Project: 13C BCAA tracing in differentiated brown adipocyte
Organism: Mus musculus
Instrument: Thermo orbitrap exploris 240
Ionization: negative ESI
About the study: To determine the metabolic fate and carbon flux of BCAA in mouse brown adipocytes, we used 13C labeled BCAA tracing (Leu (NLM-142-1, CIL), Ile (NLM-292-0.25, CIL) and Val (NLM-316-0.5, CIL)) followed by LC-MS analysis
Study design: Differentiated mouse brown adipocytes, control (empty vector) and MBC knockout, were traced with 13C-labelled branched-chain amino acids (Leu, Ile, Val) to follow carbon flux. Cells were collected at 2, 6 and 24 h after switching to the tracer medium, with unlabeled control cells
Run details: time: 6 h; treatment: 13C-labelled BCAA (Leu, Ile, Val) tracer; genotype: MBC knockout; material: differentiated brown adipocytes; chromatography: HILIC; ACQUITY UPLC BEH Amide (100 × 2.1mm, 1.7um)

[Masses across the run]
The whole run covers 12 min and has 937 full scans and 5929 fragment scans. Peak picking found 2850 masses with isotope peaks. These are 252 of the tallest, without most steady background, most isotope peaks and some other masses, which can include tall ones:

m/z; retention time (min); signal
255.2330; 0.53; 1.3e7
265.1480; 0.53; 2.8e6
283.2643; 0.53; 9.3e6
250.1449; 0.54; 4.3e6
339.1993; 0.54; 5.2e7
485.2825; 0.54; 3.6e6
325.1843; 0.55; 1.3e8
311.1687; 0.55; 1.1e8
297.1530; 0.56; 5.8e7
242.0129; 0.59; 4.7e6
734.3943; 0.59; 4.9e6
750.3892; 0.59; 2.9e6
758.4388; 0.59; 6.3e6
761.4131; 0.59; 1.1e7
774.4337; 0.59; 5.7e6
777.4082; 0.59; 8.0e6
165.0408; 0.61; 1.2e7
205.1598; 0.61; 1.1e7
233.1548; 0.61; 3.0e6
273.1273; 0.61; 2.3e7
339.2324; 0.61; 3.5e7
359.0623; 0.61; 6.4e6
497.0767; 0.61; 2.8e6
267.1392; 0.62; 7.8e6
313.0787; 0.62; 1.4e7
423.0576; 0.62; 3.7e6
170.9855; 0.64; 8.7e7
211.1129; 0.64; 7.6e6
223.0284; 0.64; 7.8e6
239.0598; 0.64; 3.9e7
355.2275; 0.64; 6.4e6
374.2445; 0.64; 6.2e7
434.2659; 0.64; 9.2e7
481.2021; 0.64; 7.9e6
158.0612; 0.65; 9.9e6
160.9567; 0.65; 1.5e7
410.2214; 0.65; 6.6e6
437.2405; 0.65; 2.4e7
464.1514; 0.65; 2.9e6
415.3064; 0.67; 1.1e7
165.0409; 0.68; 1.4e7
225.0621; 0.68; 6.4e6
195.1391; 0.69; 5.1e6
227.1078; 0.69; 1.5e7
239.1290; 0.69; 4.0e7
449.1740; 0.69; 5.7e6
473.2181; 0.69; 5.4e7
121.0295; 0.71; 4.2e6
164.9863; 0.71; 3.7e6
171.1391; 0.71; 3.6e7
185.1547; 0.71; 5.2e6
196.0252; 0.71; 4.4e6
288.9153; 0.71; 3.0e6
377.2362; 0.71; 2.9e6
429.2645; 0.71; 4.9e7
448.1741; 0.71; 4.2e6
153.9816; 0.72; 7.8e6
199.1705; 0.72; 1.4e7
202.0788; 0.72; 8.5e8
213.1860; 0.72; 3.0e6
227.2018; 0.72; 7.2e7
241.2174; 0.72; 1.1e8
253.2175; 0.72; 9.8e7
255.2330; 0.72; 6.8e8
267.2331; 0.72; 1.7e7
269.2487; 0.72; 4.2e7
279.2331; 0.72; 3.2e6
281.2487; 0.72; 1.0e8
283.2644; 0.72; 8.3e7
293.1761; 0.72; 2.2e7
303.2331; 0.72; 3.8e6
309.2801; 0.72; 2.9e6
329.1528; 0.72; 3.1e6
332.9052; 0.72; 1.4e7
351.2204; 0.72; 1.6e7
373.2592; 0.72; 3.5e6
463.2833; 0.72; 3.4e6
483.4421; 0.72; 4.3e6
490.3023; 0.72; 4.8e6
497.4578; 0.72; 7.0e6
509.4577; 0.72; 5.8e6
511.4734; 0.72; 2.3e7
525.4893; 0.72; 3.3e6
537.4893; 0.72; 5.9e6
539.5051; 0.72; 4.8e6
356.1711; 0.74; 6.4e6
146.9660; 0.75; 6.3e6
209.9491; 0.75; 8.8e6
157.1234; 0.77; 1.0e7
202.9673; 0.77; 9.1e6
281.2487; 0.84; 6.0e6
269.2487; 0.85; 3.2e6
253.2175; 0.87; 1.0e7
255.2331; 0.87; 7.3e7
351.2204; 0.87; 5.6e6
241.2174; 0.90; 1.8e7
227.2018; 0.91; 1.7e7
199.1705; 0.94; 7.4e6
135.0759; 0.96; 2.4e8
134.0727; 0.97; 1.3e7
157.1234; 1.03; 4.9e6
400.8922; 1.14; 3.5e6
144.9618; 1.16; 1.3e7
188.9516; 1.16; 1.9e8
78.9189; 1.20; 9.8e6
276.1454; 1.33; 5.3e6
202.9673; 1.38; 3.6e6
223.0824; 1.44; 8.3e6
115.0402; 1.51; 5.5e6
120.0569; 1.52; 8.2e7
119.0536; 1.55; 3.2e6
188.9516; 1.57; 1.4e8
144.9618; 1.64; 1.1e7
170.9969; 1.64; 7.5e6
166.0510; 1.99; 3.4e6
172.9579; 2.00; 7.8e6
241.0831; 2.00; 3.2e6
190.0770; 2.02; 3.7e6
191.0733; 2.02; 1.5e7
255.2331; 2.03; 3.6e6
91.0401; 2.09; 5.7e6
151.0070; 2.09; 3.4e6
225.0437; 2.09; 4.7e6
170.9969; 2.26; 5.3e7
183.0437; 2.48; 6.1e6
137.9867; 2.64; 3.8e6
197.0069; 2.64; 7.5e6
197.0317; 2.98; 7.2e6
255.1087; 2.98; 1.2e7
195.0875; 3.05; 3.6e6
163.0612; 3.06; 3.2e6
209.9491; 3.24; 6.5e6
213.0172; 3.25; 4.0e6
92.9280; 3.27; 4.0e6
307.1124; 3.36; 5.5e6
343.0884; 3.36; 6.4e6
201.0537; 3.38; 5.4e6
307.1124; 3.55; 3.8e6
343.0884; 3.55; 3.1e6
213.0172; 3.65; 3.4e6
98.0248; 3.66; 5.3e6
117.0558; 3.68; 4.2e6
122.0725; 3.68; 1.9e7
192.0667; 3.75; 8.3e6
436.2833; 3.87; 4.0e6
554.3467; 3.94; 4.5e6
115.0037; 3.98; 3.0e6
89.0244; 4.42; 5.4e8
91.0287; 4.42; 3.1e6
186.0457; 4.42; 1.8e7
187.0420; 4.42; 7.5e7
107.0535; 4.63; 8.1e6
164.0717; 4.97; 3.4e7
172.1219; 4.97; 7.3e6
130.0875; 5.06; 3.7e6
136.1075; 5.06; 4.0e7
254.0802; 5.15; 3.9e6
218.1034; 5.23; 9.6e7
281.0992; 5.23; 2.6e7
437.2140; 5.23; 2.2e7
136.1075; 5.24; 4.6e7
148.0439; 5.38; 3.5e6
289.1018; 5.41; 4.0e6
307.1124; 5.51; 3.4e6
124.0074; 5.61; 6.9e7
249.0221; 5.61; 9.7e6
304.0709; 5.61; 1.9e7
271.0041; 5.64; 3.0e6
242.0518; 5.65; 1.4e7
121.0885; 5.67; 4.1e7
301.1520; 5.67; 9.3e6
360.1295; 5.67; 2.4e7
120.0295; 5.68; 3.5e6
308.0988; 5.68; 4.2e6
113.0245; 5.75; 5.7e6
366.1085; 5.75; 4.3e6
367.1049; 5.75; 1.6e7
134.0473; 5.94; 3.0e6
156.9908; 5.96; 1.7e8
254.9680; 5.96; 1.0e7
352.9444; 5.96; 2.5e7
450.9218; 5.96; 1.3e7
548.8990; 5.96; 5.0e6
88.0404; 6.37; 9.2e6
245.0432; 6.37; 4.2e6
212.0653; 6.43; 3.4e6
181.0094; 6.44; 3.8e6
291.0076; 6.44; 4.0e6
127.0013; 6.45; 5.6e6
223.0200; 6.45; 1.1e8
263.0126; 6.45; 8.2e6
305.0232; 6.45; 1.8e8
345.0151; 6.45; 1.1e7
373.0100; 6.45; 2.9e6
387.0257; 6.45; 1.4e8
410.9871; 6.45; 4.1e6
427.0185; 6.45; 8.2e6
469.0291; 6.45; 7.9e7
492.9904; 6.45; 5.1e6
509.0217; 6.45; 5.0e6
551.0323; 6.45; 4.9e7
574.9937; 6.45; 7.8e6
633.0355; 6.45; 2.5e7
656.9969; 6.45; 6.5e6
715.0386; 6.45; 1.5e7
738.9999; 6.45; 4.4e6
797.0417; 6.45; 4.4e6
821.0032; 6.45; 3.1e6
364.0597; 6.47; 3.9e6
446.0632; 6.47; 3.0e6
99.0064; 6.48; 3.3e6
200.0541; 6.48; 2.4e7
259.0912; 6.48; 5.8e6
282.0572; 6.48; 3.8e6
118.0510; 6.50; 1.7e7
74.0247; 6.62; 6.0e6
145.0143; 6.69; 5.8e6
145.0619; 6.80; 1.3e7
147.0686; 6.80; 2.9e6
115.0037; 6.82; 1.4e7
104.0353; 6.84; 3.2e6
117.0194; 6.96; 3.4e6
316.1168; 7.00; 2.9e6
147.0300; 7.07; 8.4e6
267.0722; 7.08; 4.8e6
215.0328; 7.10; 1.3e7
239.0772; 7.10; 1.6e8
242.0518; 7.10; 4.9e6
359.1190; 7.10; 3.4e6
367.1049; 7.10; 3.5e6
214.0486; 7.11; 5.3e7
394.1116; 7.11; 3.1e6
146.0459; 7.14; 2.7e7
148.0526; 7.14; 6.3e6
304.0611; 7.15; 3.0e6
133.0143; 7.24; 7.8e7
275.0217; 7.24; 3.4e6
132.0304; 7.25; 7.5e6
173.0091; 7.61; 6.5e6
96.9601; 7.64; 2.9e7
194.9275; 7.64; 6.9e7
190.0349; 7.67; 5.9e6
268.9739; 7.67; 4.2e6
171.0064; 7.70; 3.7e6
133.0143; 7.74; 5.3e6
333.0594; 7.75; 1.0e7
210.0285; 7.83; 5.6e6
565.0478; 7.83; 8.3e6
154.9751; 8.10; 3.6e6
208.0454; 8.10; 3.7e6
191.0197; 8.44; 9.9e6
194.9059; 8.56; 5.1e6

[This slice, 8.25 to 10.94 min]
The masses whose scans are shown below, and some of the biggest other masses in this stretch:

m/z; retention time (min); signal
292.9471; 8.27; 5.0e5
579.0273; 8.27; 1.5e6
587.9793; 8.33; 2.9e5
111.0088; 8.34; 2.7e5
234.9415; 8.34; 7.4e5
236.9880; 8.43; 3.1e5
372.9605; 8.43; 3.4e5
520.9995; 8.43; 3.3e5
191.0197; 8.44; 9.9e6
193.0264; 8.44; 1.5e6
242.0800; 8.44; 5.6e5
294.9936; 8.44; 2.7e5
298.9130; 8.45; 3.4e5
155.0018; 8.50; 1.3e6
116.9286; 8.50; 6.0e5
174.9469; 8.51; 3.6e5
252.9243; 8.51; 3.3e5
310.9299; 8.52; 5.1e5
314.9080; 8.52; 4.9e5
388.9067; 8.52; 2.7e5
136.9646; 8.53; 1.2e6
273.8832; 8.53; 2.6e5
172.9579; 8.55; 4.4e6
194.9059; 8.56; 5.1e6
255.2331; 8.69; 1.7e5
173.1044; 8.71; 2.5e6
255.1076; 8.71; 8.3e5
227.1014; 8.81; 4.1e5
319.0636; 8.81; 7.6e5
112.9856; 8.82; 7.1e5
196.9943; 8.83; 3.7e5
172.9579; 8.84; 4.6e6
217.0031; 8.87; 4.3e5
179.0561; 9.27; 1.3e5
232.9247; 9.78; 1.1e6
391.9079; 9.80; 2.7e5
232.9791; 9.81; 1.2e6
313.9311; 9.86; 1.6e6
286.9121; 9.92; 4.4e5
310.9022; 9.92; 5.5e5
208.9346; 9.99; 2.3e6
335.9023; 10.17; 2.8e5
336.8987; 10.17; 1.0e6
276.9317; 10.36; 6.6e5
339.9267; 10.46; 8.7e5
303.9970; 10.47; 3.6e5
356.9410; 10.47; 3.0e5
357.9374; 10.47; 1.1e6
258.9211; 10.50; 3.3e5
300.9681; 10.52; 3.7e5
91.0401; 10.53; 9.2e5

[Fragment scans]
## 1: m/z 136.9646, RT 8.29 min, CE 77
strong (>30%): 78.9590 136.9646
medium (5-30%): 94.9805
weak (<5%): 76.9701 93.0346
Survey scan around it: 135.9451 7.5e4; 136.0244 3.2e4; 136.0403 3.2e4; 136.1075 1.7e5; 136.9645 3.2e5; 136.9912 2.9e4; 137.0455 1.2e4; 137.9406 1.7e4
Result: Ion formula probably C2H2O5P-. (p = 0.72).
Fragment ions: 136.9646: C2H2O5P- (precursor) | 78.9590: O3P- loss of C2H2O2
Structure candidates for C2H3O5P [M-H]-, most likely first: O=C1COP(=O)(O)O1 (in silico) (11%) | not listed (89%)

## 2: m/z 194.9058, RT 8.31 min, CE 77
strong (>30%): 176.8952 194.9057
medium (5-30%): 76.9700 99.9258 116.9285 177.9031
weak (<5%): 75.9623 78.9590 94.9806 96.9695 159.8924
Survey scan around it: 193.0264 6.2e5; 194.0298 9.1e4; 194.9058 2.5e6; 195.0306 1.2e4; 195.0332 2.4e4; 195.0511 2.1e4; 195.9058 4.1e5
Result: Reads as inorganic or metal-containing ion. (p = 0.80)

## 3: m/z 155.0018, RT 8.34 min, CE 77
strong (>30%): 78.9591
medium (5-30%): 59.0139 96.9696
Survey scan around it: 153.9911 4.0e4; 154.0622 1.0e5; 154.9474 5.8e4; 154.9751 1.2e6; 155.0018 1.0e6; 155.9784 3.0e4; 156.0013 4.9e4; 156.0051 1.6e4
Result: Reads as inorganic or metal-containing ion. (p = 0.80) The spectrum may be mixed.

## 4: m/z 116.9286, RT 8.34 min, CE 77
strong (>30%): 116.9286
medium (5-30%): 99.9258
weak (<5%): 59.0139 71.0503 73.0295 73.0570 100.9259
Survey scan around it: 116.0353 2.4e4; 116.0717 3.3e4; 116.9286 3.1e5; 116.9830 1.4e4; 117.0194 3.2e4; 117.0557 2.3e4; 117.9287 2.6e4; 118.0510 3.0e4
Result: Unassigned.

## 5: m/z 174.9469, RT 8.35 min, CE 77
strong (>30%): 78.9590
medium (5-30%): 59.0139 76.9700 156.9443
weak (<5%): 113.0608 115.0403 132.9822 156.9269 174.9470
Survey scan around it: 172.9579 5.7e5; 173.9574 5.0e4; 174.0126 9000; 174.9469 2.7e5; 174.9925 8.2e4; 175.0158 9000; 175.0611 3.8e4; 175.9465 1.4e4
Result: Reads as inorganic or metal-containing ion. (p = 0.80)

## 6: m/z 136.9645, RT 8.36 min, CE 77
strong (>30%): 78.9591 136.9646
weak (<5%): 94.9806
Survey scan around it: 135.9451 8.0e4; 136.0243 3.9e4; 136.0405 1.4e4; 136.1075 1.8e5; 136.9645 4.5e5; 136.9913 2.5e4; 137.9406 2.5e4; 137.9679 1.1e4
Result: Ion formula probably C2H2O5P-. (p = 0.72).
Fragment ions: 136.9646: C2H2O5P- (precursor) | 78.9591: O3P- loss of C2H2O2
Structure candidates for C2H3O5P [M-H]-, most likely first: O=C1COP(=O)(O)O1 (in silico) (11%) | not listed (89%)

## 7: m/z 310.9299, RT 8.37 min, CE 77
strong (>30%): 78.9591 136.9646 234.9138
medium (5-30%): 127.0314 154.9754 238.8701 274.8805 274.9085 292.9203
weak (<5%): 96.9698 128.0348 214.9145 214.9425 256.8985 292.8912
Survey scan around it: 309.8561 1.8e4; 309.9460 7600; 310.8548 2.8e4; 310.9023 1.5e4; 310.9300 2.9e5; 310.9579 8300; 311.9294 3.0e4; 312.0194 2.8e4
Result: Reads as inorganic or metal-containing ion. (p = 0.80)

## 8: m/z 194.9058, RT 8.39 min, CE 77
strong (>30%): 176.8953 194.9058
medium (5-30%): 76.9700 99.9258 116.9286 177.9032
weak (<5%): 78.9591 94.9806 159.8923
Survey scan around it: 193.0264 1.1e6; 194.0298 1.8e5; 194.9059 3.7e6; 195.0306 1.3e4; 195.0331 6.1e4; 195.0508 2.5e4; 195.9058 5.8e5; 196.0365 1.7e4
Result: Reads as inorganic or metal-containing ion. (p = 0.80)

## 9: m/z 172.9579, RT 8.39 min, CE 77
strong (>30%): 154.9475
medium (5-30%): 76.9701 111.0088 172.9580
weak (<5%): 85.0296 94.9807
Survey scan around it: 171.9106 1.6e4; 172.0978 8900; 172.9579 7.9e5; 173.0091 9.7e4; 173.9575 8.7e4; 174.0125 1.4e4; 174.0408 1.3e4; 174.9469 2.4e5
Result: Neutral losses: H2O to 154.9475. Formula candidates: C5H2ClN2OS-, score 0.24.

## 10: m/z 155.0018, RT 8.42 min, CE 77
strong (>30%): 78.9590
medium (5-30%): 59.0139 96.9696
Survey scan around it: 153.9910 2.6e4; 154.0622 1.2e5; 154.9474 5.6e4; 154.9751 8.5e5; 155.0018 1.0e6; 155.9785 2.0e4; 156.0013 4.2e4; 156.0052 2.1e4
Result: Reads as inorganic or metal-containing ion. (p = 0.80)

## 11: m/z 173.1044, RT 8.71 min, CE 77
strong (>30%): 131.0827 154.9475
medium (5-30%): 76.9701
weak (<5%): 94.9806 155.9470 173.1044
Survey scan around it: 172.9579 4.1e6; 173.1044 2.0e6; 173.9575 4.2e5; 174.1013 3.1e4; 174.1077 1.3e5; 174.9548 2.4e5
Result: Likely Arginine, NC(N)=NCCCC(N)C(=O)O (C6H14N4O2, [M-H]-). Much of the strong signal is not assigned to this ion. The spectrum may be mixed.

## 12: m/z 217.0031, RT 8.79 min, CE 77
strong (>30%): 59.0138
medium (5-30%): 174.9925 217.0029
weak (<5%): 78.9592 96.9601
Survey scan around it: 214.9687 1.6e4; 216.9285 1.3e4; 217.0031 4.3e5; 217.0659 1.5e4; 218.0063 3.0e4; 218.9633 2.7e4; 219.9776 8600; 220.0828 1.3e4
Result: Neutral losses: C2H2O to 174.9925. By mass alone: 59.0138 C2H3O2-. Formula candidates: C4H11O6P2-, score 0.19.

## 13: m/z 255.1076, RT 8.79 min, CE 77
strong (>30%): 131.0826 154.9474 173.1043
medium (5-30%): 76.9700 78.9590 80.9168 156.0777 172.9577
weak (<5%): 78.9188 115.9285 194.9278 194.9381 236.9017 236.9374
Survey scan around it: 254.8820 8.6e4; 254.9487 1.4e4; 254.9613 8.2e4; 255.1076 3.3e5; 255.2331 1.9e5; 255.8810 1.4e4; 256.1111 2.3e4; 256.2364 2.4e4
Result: Appears at about the same time as scan 11, and together they fit one molecule, C6H14N4O2, as [M-H]- there and [M-H+CH3COONa]- here. From this scan alone: By mass alone: 173.1043 C6H13N4O2-, 156.0777 C6H10N3O2-, 131.0826 C5H11N2O2-. The spectrum may be mixed.

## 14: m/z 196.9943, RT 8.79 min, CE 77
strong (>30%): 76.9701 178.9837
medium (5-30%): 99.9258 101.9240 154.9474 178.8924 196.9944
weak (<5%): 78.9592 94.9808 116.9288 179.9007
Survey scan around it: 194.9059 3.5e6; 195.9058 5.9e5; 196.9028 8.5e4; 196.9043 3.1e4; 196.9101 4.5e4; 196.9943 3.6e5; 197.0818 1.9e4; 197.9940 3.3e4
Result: Reads as inorganic or metal-containing ion. (p = 0.80)

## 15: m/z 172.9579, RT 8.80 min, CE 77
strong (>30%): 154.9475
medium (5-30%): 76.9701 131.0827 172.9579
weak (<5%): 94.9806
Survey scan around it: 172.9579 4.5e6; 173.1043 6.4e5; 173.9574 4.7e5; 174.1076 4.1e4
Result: Reads as inorganic or metal-containing ion. (p = 0.80)

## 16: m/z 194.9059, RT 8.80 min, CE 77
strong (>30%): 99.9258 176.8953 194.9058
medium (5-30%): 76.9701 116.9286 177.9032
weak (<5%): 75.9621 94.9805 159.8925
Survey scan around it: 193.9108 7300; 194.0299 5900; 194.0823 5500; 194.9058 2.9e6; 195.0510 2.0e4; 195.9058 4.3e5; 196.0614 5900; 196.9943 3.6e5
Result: Reads as inorganic or metal-containing ion. (p = 0.80)

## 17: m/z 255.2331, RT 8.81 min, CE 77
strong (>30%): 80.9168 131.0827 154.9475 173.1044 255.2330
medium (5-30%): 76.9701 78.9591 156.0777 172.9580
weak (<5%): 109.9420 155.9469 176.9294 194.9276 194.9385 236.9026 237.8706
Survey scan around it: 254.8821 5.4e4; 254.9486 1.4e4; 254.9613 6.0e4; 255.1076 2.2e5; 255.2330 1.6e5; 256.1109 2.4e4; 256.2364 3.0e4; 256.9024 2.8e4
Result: Ion formula probably C16H31O2-. Much of the strong signal is not assigned to this ion. The spectrum may be mixed.

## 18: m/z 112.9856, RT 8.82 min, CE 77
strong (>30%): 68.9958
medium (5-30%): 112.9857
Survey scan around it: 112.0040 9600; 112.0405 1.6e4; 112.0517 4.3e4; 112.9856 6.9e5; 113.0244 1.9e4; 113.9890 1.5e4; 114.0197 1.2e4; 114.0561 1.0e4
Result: Likely Trifluoroacetic acid, O=C(O)C(F)(F)F (C2HF3O2, [M-H]-). (p = 0.82). Likely class: Carboxylic acids and derivatives.
Fragment ions: 112.9857: C2F3O2- (precursor) | 68.9958: CF3- loss of CO2
Structure candidates for C2HF3O2 [M-H]-, most likely first: Trifluoroacetic acid, O=C(O)C(F)(F)F (82%) | not listed (18%)

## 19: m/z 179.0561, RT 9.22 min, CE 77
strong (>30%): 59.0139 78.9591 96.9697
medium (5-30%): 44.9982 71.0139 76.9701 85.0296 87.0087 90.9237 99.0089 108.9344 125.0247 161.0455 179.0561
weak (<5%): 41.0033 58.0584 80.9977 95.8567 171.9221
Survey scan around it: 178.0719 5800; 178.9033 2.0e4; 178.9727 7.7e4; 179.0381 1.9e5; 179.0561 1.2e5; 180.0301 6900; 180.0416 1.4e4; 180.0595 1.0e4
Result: The ion is C6H11O6-. Much of the strong signal is not assigned to this ion. The spectrum may be mixed.

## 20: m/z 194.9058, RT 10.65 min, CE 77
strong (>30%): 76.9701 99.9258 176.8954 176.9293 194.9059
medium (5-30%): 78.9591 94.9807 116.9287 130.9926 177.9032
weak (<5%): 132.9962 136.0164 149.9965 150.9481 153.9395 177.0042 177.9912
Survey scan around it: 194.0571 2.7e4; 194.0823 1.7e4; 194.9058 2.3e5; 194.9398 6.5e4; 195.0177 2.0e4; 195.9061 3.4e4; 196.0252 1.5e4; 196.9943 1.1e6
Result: Reads as inorganic or metal-containing ion. (p = 0.80)

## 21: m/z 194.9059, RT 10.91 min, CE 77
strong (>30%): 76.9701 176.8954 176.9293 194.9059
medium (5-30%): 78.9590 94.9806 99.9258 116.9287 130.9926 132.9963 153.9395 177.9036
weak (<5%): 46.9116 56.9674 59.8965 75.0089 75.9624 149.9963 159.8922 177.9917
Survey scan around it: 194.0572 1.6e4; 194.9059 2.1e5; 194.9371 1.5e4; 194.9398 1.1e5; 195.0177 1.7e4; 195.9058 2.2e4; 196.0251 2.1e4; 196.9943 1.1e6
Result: Reads as inorganic or metal-containing ion. (p = 0.80)

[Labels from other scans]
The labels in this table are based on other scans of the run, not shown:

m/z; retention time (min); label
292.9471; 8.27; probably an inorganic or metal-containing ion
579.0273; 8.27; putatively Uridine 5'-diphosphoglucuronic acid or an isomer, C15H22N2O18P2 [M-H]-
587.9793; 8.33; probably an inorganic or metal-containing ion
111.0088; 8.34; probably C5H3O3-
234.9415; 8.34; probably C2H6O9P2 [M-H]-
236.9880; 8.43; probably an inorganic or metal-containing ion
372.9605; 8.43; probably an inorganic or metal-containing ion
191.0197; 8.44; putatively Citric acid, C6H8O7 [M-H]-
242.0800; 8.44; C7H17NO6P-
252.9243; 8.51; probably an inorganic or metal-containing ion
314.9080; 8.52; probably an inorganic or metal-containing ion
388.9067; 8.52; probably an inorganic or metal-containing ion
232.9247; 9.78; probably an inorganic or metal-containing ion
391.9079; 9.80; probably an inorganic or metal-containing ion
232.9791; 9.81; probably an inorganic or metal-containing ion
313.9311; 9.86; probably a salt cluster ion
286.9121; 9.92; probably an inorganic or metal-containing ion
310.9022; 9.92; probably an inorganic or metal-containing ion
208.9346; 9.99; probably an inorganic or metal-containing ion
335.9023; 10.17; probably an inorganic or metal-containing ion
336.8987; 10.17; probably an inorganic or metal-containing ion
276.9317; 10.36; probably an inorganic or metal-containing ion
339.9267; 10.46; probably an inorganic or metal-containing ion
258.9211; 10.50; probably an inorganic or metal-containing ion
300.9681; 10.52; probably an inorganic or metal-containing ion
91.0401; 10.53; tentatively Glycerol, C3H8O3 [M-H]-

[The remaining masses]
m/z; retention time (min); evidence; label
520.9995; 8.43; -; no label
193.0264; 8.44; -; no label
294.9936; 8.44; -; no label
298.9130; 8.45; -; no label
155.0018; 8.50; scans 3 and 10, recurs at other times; probably an inorganic or metal-containing ion (perhaps background, or a peak's tail)
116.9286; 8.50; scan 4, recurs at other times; no label (perhaps background, or a peak's tail)
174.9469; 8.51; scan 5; probably an inorganic or metal-containing ion
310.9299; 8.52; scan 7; probably an inorganic or metal-containing ion
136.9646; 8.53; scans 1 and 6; tentatively C2H2O5P-
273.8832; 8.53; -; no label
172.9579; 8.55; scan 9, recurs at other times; no label (perhaps background, or a peak's tail)
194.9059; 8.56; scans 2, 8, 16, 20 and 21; probably an inorganic or metal-containing ion
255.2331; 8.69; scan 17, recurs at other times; tentatively C16H31O2- (the spectrum may be mixed) (perhaps background, or a peak's tail)
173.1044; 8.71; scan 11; likely Arginine, C6H14N4O2 [M-H]- (the spectrum may be mixed)
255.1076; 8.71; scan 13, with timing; probably [M-H+CH3COONa]- of the molecule that gives 173.1044 (likely Arginine)
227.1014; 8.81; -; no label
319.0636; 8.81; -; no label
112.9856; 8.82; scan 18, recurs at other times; likely Trifluoroacetic acid, C2HF3O2 [M-H]-, usually a lab contaminant (perhaps background, or a peak's tail)
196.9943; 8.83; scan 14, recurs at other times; probably an inorganic or metal-containing ion (perhaps background, or a peak's tail)
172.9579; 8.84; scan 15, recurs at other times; probably an inorganic or metal-containing ion (perhaps background, or a peak's tail)
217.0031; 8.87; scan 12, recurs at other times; no label (perhaps background, or a peak's tail)
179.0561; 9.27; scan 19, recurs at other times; probably C6H11O6- (the spectrum may be mixed) (perhaps background, or a peak's tail)
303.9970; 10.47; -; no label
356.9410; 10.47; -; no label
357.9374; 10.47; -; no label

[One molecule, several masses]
- At 8.71 min, 2 masses probably come from one molecule, likely Arginine (C6H14N4O2): 173.1044 [M-H]- and 255.1076 [M-H+CH3COONa]-.